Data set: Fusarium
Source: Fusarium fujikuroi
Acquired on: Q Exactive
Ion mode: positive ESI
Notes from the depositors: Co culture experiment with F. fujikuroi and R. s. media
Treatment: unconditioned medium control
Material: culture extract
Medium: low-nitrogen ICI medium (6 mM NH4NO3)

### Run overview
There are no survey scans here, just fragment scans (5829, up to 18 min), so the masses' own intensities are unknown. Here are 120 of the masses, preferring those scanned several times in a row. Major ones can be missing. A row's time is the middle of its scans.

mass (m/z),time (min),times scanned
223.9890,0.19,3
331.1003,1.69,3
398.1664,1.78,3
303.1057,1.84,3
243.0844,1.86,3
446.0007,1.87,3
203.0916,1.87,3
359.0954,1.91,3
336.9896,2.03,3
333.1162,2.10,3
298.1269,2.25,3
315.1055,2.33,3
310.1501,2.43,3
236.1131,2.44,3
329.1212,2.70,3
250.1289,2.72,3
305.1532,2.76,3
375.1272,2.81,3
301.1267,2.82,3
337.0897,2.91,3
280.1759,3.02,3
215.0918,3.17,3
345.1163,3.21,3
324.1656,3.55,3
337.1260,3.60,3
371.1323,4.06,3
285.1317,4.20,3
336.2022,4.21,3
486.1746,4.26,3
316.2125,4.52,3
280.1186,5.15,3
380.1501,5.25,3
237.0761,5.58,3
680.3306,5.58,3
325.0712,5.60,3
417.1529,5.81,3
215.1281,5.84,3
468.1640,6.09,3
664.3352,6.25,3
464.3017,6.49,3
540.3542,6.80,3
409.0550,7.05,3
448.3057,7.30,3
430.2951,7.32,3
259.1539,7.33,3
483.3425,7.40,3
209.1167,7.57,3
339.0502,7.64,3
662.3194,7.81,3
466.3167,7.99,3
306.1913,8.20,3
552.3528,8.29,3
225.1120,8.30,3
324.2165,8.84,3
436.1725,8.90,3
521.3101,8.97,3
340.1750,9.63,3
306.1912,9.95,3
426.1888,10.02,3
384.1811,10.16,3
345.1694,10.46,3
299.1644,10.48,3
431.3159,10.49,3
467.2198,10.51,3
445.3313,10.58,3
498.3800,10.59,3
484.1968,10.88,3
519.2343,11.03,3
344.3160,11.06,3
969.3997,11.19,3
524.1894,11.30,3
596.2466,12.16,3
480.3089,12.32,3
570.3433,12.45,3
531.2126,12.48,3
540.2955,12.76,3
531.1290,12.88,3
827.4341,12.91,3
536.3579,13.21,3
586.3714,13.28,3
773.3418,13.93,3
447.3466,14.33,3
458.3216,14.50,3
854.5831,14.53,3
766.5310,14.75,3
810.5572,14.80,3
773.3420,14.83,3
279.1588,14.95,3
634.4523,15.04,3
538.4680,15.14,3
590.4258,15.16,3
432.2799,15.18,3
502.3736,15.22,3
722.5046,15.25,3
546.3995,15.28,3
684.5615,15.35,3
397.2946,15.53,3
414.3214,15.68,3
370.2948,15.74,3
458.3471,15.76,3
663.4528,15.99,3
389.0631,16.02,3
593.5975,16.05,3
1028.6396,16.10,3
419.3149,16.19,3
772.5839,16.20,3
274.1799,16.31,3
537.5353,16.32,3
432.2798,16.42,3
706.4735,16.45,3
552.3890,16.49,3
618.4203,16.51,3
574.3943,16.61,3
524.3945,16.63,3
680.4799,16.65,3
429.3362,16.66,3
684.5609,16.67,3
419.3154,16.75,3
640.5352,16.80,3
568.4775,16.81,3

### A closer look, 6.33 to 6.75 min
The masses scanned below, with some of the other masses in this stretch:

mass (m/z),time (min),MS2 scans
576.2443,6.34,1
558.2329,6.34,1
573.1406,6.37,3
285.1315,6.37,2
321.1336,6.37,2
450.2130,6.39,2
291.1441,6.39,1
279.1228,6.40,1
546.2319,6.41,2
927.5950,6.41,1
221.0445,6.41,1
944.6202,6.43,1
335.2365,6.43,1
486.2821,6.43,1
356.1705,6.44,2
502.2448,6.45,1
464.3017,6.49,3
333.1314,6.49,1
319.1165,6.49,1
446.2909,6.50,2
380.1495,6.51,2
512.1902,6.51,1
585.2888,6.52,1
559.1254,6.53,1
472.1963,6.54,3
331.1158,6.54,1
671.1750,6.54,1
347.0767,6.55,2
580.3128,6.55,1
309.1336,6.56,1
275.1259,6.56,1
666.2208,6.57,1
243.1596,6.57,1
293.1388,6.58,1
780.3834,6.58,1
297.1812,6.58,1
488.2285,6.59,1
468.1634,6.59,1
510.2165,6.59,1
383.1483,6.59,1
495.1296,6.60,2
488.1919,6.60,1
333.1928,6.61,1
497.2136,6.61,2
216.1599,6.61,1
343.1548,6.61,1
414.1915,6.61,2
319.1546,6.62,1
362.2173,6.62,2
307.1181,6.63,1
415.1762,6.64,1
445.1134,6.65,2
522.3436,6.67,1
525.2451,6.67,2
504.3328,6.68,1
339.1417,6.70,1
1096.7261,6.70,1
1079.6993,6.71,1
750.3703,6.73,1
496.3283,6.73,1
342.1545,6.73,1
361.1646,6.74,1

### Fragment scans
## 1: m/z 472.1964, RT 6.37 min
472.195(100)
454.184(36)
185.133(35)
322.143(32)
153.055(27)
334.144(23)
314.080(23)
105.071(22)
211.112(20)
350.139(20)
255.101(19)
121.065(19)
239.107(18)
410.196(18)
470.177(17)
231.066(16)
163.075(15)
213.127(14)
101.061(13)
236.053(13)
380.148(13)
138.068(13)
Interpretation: Tentative composition C25H30NO8+.
Peaks: 472.195 C25H30NO8+ (precursor); 410.196 C24H28NO5+ (CH2O3 lost); 380.148 C19H24O8+•; 350.139 C21H20NO4+; 334.144 C21H20NO3+; 322.143 C20H20NO3+; 314.080 C17H14O6+•; 255.101 C16H15O3+; 239.107 C16H15O2+; 231.066 C13H11O4+; 213.127 C15H17O+; 211.112 C15H15O+; 185.133 C14H17+; 163.075 C10H11O2+; 153.055 C8H9O3+; 138.068 C8H10O2+•; 121.065 C8H9O+; 105.071 C8H9+; 101.061 C5H9O2+

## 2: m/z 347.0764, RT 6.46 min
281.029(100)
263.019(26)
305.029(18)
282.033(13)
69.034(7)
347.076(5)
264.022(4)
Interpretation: Level 4: C17H15O8+.
Peaks: 347.076 C17H15O8+ (precursor); 305.029 C14H9O8+ (C3H6 lost); 281.029 C12H9O8+ (C5H6 lost); 263.019 C12H7O7+ (C5H8O lost); 69.034 C4H5O+

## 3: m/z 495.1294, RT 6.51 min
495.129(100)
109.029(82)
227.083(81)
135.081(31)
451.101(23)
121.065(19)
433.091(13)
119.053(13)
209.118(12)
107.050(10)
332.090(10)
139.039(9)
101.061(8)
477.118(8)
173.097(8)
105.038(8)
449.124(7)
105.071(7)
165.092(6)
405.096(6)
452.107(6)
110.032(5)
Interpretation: Level 4: C18H17F3N10O2S | [M+H]+.
Peaks: 495.129 C18H18F3N10O2S+ (precursor); 477.118 C18H16F3N10OS+ (H2O lost); 451.101 C16H14F3N10OS+ (C2H4O lost); 449.124 C17H16F3N10S+ (CH2O2 lost); 433.091 C16H12F3N10S+ (C2H6O2 lost); 139.039 C5H9F2S+; 135.081 C9H11O+; 121.065 C8H9O+; 119.053 C5H11OS+; 109.029 C6H5O2+; 105.038 C4H9OS+; 101.061 C5H9O2+

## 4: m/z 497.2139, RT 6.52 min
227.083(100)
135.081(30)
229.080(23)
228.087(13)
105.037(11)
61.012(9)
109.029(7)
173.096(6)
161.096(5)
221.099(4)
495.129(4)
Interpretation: Ranked ion formulas (unconfirmed): C24H37N2O5S2+ 0.19. Small ions: 135.081 C9H11O+, 109.029 C6H5O2+.

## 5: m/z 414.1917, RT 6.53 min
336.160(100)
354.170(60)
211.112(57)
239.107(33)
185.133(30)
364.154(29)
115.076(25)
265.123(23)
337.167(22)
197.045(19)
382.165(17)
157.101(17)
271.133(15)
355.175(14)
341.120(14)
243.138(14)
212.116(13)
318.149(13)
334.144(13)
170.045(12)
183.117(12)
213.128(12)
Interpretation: Ion C23H28NO6+, likely [M+H]+ of C23H27NO6; structure open.
Peaks: 382.165 C22H24NO5+ (CH4O lost); 364.154 C22H22NO4+; 354.170 C21H24NO4+ (C2H4O2 lost); 337.167 C18H25O6+ (C5H3N lost); 336.160 C21H22NO3+ (C2H6O3 lost); 334.144 C21H20NO3+; 318.149 C21H20NO2+; 271.133 C17H19O3+; 265.123 C18H17O2+; 243.138 C16H19O2+; 239.107 C16H15O2+; 213.128 C15H17O+; 211.112 C15H15O+; 197.045 C9H9O5+; 185.133 C14H17+; 183.117 C14H15+; 170.045 C7H8NO4+; 157.101 C12H13+; 115.076 C6H11O2+

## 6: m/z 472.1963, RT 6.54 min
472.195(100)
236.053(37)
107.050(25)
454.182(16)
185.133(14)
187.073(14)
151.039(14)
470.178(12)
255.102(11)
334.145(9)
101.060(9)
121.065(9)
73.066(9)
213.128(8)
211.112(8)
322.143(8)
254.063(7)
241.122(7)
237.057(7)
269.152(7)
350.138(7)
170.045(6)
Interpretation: Tentative composition C25H30NO8+.
Peaks: 472.195 C25H30NO8+ (precursor); 350.138 C21H20NO4+; 334.145 C21H20NO3+; 322.143 C17H22O6+•; 255.102 C16H15O3+; 213.128 C15H17O+; 211.112 C15H15O+; 185.133 C14H17+; 170.045 C7H8NO4+; 151.039 C8H7O3+; 121.065 C8H9O+; 107.050 C7H7O+; 101.060 C5H9O2+; 73.066 C4H9O+

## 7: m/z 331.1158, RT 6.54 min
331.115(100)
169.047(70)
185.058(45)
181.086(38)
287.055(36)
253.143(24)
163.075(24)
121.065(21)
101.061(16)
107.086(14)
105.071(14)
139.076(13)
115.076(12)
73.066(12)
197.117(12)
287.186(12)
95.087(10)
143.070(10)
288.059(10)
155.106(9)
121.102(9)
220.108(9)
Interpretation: Mass differences fit C6H10O4 to 185.058. Small ions: 121.102 C9H13+, 121.065 C8H9O+, 115.076 C6H11O2+, 107.086 C8H11+, 105.071 C8H9+, 101.061 C5H9O2+, 95.087 C7H11+, 73.066 C4H9O+.

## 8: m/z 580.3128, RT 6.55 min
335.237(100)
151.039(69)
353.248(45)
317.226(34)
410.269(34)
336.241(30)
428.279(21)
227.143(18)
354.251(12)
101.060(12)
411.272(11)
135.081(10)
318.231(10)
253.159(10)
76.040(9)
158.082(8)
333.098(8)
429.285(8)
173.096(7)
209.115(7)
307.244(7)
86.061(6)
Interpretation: Small ions: 158.082 C7H12NO3+, 135.081 C9H11O+, 101.060 C5H9O2+, 86.061 C4H8NO+, 76.040 C2H6NO2+.

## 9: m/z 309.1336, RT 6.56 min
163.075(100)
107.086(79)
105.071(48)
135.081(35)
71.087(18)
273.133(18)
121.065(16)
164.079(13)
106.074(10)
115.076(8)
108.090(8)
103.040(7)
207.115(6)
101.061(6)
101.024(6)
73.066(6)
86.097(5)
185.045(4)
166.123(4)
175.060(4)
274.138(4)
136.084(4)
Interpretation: Tentative composition C16H21O6+. This ion alone may not settle the call.
Peaks: 185.045 C8H9O5+; 163.075 C10H11O2+; 135.081 C9H11O+; 121.065 C8H9O+; 115.076 C6H11O2+; 107.086 C8H11+; 105.071 C8H9+; 103.040 C4H7O3+; 101.061 C5H9O2+; 101.024 C4H5O3+; 73.066 C4H9O+; 71.087 C5H11+

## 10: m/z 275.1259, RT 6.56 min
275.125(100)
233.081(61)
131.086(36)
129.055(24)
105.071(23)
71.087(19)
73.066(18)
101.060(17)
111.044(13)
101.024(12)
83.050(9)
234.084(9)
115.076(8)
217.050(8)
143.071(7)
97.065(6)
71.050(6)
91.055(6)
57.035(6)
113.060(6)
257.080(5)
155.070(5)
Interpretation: Tentative composition C14H20NaO4+. This ion alone may not settle the call.
Peaks: 275.125 C14H20NaO4+ (precursor); 155.070 C8H11O3+; 143.071 C7H11O3+; 131.086 C10H11+; 129.055 C6H9O3+; 115.076 C6H11O2+; 113.060 C6H9O2+; 111.044 C6H7O2+; 105.071 C8H9+; 101.060 C5H9O2+; 101.024 C4H5O3+; 97.065 C6H9O+; 91.055 C7H7+; 83.050 C5H7O+; 73.066 C4H9O+; 71.087 C5H11+; 71.050 C4H7O+

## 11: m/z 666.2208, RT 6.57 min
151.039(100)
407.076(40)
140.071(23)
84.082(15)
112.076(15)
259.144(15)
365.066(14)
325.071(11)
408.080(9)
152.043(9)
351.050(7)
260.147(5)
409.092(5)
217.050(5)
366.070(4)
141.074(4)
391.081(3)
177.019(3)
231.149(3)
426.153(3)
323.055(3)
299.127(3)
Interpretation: Ranked ion formulas (unconfirmed): C33H37N3O10P+ 0.12. Small ions: 140.071 C7H10NO2+, 112.076 C6H10NO+, 84.082 C5H10N+.

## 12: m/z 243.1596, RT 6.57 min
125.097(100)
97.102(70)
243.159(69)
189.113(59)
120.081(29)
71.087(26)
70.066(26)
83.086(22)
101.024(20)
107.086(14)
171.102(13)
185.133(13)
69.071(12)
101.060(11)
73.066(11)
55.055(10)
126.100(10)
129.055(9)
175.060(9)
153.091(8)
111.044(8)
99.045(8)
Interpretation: Mass differences fit C6H10O4 to 97.102. Small ions: 129.055 C6H9O3+, 125.097 C8H13O+, 120.081 C8H10N+, 111.044 C6H7O2+, 107.086 C8H11+, 101.060 C5H9O2+, 101.024 C4H5O3+, 99.045 C5H7O2+, 97.102 C7H13+, 83.086 C6H11+, 73.066 C4H9O+, 71.087 C5H11+, 70.066 C4H8N+, 69.071 C5H9+.

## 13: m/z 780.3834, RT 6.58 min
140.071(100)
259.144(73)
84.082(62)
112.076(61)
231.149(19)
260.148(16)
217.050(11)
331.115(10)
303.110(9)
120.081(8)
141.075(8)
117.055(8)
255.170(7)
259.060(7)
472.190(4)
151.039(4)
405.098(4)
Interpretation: Small ions: 140.071 C7H10NO2+, 120.081 C8H10N+, 117.055 C5H9O3+, 112.076 C6H10NO+, 84.082 C5H10N+.

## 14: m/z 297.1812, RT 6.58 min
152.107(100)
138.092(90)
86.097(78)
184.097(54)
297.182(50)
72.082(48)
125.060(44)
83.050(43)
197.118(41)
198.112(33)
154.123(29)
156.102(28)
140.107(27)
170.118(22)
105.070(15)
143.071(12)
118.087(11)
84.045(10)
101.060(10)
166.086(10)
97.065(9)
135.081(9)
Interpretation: Tentative composition C15H25N2O4+.
Peaks: 297.182 C15H25N2O4+ (precursor); 198.112 C10H16NO3+ (C5H9NO lost); 197.118 C11H17O3+; 184.097 C9H14NO3+; 170.118 C9H16NO2+; 166.086 C9H12NO2+; 156.102 C8H14NO2+; 154.123 C9H16NO+; 152.107 C9H14NO+; 143.071 C7H11O3+; 140.107 C8H14NO+; 138.092 C8H12NO+; 135.081 C9H11O+; 125.060 C7H9O2+; 118.087 C5H12NO2+; 105.070 C8H9+; 101.060 C5H9O2+; 97.065 C6H9O+; 86.097 C5H12N+; 84.045 C4H6NO+; 83.050 C5H7O+; 72.082 C4H10N+

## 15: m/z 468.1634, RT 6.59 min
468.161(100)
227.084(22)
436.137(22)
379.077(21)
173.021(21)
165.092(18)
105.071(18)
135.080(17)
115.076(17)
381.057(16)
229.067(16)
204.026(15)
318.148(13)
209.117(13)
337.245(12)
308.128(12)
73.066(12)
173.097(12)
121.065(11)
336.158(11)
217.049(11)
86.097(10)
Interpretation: Mass differences fit CH4O to 436.137. Small ions: 121.065 C8H9O+, 115.076 C6H11O2+, 105.071 C8H9+, 86.097 C5H12N+, 73.066 C4H9O+.

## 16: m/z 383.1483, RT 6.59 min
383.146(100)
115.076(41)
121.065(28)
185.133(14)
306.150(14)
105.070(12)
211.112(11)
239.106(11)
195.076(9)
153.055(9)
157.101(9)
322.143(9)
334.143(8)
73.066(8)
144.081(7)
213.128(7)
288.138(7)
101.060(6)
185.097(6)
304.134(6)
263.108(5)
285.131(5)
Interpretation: Small ions: 157.101 C12H13+, 144.081 C10H10N+, 121.065 C8H9O+, 115.076 C6H11O2+, 105.070 C8H9+, 101.060 C5H9O2+.

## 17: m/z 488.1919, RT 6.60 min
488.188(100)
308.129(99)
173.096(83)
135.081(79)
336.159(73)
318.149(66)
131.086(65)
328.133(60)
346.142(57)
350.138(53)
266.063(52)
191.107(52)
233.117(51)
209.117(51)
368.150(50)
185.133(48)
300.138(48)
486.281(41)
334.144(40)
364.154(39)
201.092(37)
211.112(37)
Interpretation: Ranked ion formulas (unconfirmed): C25H30NO9+ 0.84. Assuming C25H30NO9+: assigned product ions: 368.150 C21H22NO5+, 364.154 C22H22NO4+, 350.138 C21H20NO4+, 336.159 C21H22NO3+, 334.144 C21H20NO3+, 328.133 C22H18NO2+, 318.149 C21H20NO2+, 308.129 C19H18NO3+, 211.112 C15H15O+, 209.117 C12H17O3+, 201.092 C13H13O2+, 191.107 C12H15O2+, 185.133 C14H17+, 173.096 C12H13O+, 135.081 C9H11O+, 131.086 C10H11+. Mass differences fit C6H12O6 to 308.129.

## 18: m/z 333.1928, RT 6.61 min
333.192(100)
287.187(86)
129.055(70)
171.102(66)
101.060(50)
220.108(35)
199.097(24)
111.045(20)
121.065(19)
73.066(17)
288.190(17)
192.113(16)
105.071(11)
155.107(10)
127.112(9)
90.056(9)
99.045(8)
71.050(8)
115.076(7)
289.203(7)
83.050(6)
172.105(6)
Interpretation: Ranked ion formulas (unconfirmed): C17H25N4O3+ 0.31. Small ions: 129.055 C6H9O3+, 127.112 C8H15O+, 121.065 C8H9O+, 115.076 C6H11O2+, 111.045 C6H7O2+, 105.071 C8H9+, 101.060 C5H9O2+, 99.045 C5H7O2+, 90.056 C3H8NO2+, 83.050 C5H7O+, 73.066 C4H9O+, 71.050 C4H7O+.

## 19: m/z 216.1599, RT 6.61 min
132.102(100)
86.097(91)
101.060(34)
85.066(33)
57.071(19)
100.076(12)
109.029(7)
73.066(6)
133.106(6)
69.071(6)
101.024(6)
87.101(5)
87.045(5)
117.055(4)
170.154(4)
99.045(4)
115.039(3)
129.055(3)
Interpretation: Ion C11H22NO3+, likely [M+H]+ of C11H21NO3; structure open.
Chance of each structure for C11H21NO3 [M+H]+: 4-methyl-2-(3-methylbutanoylamino)pentanoic acid, CC(C)CC(=O)NC(CC(C)C)C(=O)O (in silico), p=0.05; 4-methyl-2-(2-methylbutanoylamino)pentanoic acid, CCC(C)C(=O)NC(CC(C)C)C(=O)O, p=0.05; not listed, p=0.90
Peaks: 132.102 C6H14NO2+ (C5H8O lost); 109.029 C6H5O2+; 101.060 C5H9O2+; 101.024 C4H5O3+; 100.076 C5H10NO+; 87.045 C4H7O2+; 86.097 C5H12N+; 85.066 C5H9O+; 73.066 C4H9O+; 69.071 C5H9+; 57.071 C4H9+

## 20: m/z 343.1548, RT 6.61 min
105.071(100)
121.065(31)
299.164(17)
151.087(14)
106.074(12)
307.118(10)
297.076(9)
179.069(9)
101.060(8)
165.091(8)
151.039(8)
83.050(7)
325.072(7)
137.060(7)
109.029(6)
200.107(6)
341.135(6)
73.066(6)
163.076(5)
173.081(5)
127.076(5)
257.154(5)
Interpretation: Small ions: 127.076 C7H11O2+, 121.065 C8H9O+, 109.029 C6H5O2+, 105.071 C8H9+, 101.060 C5H9O2+, 83.050 C5H7O+.

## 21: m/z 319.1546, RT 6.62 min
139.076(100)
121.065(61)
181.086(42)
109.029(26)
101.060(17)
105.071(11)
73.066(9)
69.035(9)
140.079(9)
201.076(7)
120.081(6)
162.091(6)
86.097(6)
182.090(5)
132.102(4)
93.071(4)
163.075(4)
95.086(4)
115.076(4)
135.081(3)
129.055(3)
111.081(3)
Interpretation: Small ions: 121.065 C8H9O+, 120.081 C8H10N+, 109.029 C6H5O2+, 105.071 C8H9+, 101.060 C5H9O2+, 86.097 C5H12N+, 73.066 C4H9O+.

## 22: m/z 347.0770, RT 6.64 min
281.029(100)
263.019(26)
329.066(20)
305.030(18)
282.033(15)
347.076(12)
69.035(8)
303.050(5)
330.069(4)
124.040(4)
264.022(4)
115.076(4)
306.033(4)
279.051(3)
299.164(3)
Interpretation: Precursor ion composition C17H15O8+; no structure assigned.
Peaks: 347.076 C17H15O8+ (precursor); 329.066 C17H13O7+ (H2O lost); 305.030 C14H9O8+ (C3H6 lost); 303.050 C15H11O7+ (C2H4O lost); 281.029 C12H9O8+ (C5H6 lost); 263.019 C12H7O7+ (C5H8O lost); 69.035 C4H5O+

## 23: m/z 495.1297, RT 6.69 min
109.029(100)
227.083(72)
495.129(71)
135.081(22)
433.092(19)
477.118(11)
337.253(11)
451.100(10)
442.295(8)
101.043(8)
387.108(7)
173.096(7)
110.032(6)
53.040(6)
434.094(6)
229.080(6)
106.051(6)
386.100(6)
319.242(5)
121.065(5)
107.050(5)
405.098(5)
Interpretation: Small ions: 135.081 C9H11O+, 121.065 C8H9O+, 109.029 C6H5O2+, 106.051 C3H8NO3+.

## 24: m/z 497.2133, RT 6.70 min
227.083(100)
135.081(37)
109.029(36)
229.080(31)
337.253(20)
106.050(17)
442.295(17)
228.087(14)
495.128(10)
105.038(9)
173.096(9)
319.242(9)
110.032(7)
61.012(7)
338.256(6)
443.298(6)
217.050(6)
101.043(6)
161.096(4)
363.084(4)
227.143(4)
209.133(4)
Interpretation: Small ions: 135.081 C9H11O+, 109.029 C6H5O2+, 106.050 C3H8NO3+.

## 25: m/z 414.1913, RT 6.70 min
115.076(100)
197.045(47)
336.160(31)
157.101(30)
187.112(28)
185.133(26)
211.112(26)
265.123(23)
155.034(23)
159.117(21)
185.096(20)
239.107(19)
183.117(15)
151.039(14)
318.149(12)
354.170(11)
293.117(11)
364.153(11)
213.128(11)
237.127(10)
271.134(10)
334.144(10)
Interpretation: Likely calcium adduct ion: CaC17H32N3O6+.

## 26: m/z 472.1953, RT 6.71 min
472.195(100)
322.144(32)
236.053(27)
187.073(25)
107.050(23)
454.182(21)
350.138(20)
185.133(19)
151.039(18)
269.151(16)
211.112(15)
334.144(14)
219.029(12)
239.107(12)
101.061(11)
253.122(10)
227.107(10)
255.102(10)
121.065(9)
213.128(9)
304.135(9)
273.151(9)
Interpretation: Ranked ion formulas (unconfirmed): C23H31NNaO8+ 0.11. Small ions: 121.065 C8H9O+, 107.050 C7H7O+, 101.061 C5H9O2+.

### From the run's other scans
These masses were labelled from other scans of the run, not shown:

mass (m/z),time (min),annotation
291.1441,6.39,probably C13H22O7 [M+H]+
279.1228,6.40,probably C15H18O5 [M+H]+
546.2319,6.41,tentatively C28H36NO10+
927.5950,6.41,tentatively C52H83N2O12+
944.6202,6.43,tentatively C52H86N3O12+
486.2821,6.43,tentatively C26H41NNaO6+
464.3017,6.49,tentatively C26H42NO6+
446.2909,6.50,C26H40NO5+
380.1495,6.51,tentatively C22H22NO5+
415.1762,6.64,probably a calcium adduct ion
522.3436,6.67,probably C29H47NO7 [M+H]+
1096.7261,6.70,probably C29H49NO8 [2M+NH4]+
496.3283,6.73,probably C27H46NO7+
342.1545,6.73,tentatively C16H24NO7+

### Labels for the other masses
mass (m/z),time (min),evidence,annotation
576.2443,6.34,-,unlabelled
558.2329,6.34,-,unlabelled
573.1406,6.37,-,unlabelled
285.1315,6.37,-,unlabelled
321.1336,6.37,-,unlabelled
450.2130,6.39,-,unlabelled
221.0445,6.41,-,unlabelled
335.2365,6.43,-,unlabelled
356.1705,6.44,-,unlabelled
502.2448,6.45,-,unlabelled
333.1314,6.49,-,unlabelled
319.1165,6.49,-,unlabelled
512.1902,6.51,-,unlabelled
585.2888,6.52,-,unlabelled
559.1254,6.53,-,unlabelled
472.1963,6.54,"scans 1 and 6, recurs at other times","tentatively C25H30NO8+ (perhaps background, or a peak's tail)"
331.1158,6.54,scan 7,unlabelled
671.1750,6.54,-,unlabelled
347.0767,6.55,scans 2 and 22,C17H15O8+
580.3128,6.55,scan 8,unlabelled
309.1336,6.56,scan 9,tentatively C16H21O6+
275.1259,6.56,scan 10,tentatively C14H20NaO4+
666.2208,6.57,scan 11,unlabelled
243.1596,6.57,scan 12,unlabelled
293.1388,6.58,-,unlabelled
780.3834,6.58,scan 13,unlabelled
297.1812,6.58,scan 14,tentatively C15H25N2O4+
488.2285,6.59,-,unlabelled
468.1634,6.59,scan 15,unlabelled
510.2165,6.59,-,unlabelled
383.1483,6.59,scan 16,unlabelled
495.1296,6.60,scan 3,probably C18H17F3N10O2S [M+H]+
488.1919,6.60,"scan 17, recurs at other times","unlabelled (perhaps background, or a peak's tail)"
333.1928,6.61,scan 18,unlabelled
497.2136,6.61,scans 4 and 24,unlabelled
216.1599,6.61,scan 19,probably C11H21NO3 [M+H]+
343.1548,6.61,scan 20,unlabelled
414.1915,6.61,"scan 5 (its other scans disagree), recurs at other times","probably C23H27NO6 [M+H]+ (perhaps background, or a peak's tail)"
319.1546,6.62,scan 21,unlabelled
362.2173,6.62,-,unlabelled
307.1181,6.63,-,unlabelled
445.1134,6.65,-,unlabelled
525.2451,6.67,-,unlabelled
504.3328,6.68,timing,probably [M+H-H2O]+ of the molecule that gives 522.3436 (C29H47NO7)
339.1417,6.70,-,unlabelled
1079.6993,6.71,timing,probably [2M+H]+ of the molecule that gives 1096.7261 (C29H49NO8)
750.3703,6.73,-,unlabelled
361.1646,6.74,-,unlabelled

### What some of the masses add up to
- At 6.67 min, 2 masses probably come from one molecule, C29H47NO7: 522.3436 [M+H]+ and 504.3328 [M+H-H2O]+.
- At 6.70 min, 2 masses probably come from one molecule, C29H49NO8: 1096.7261 [2M+NH4]+ and 1079.6993 [2M+H]+.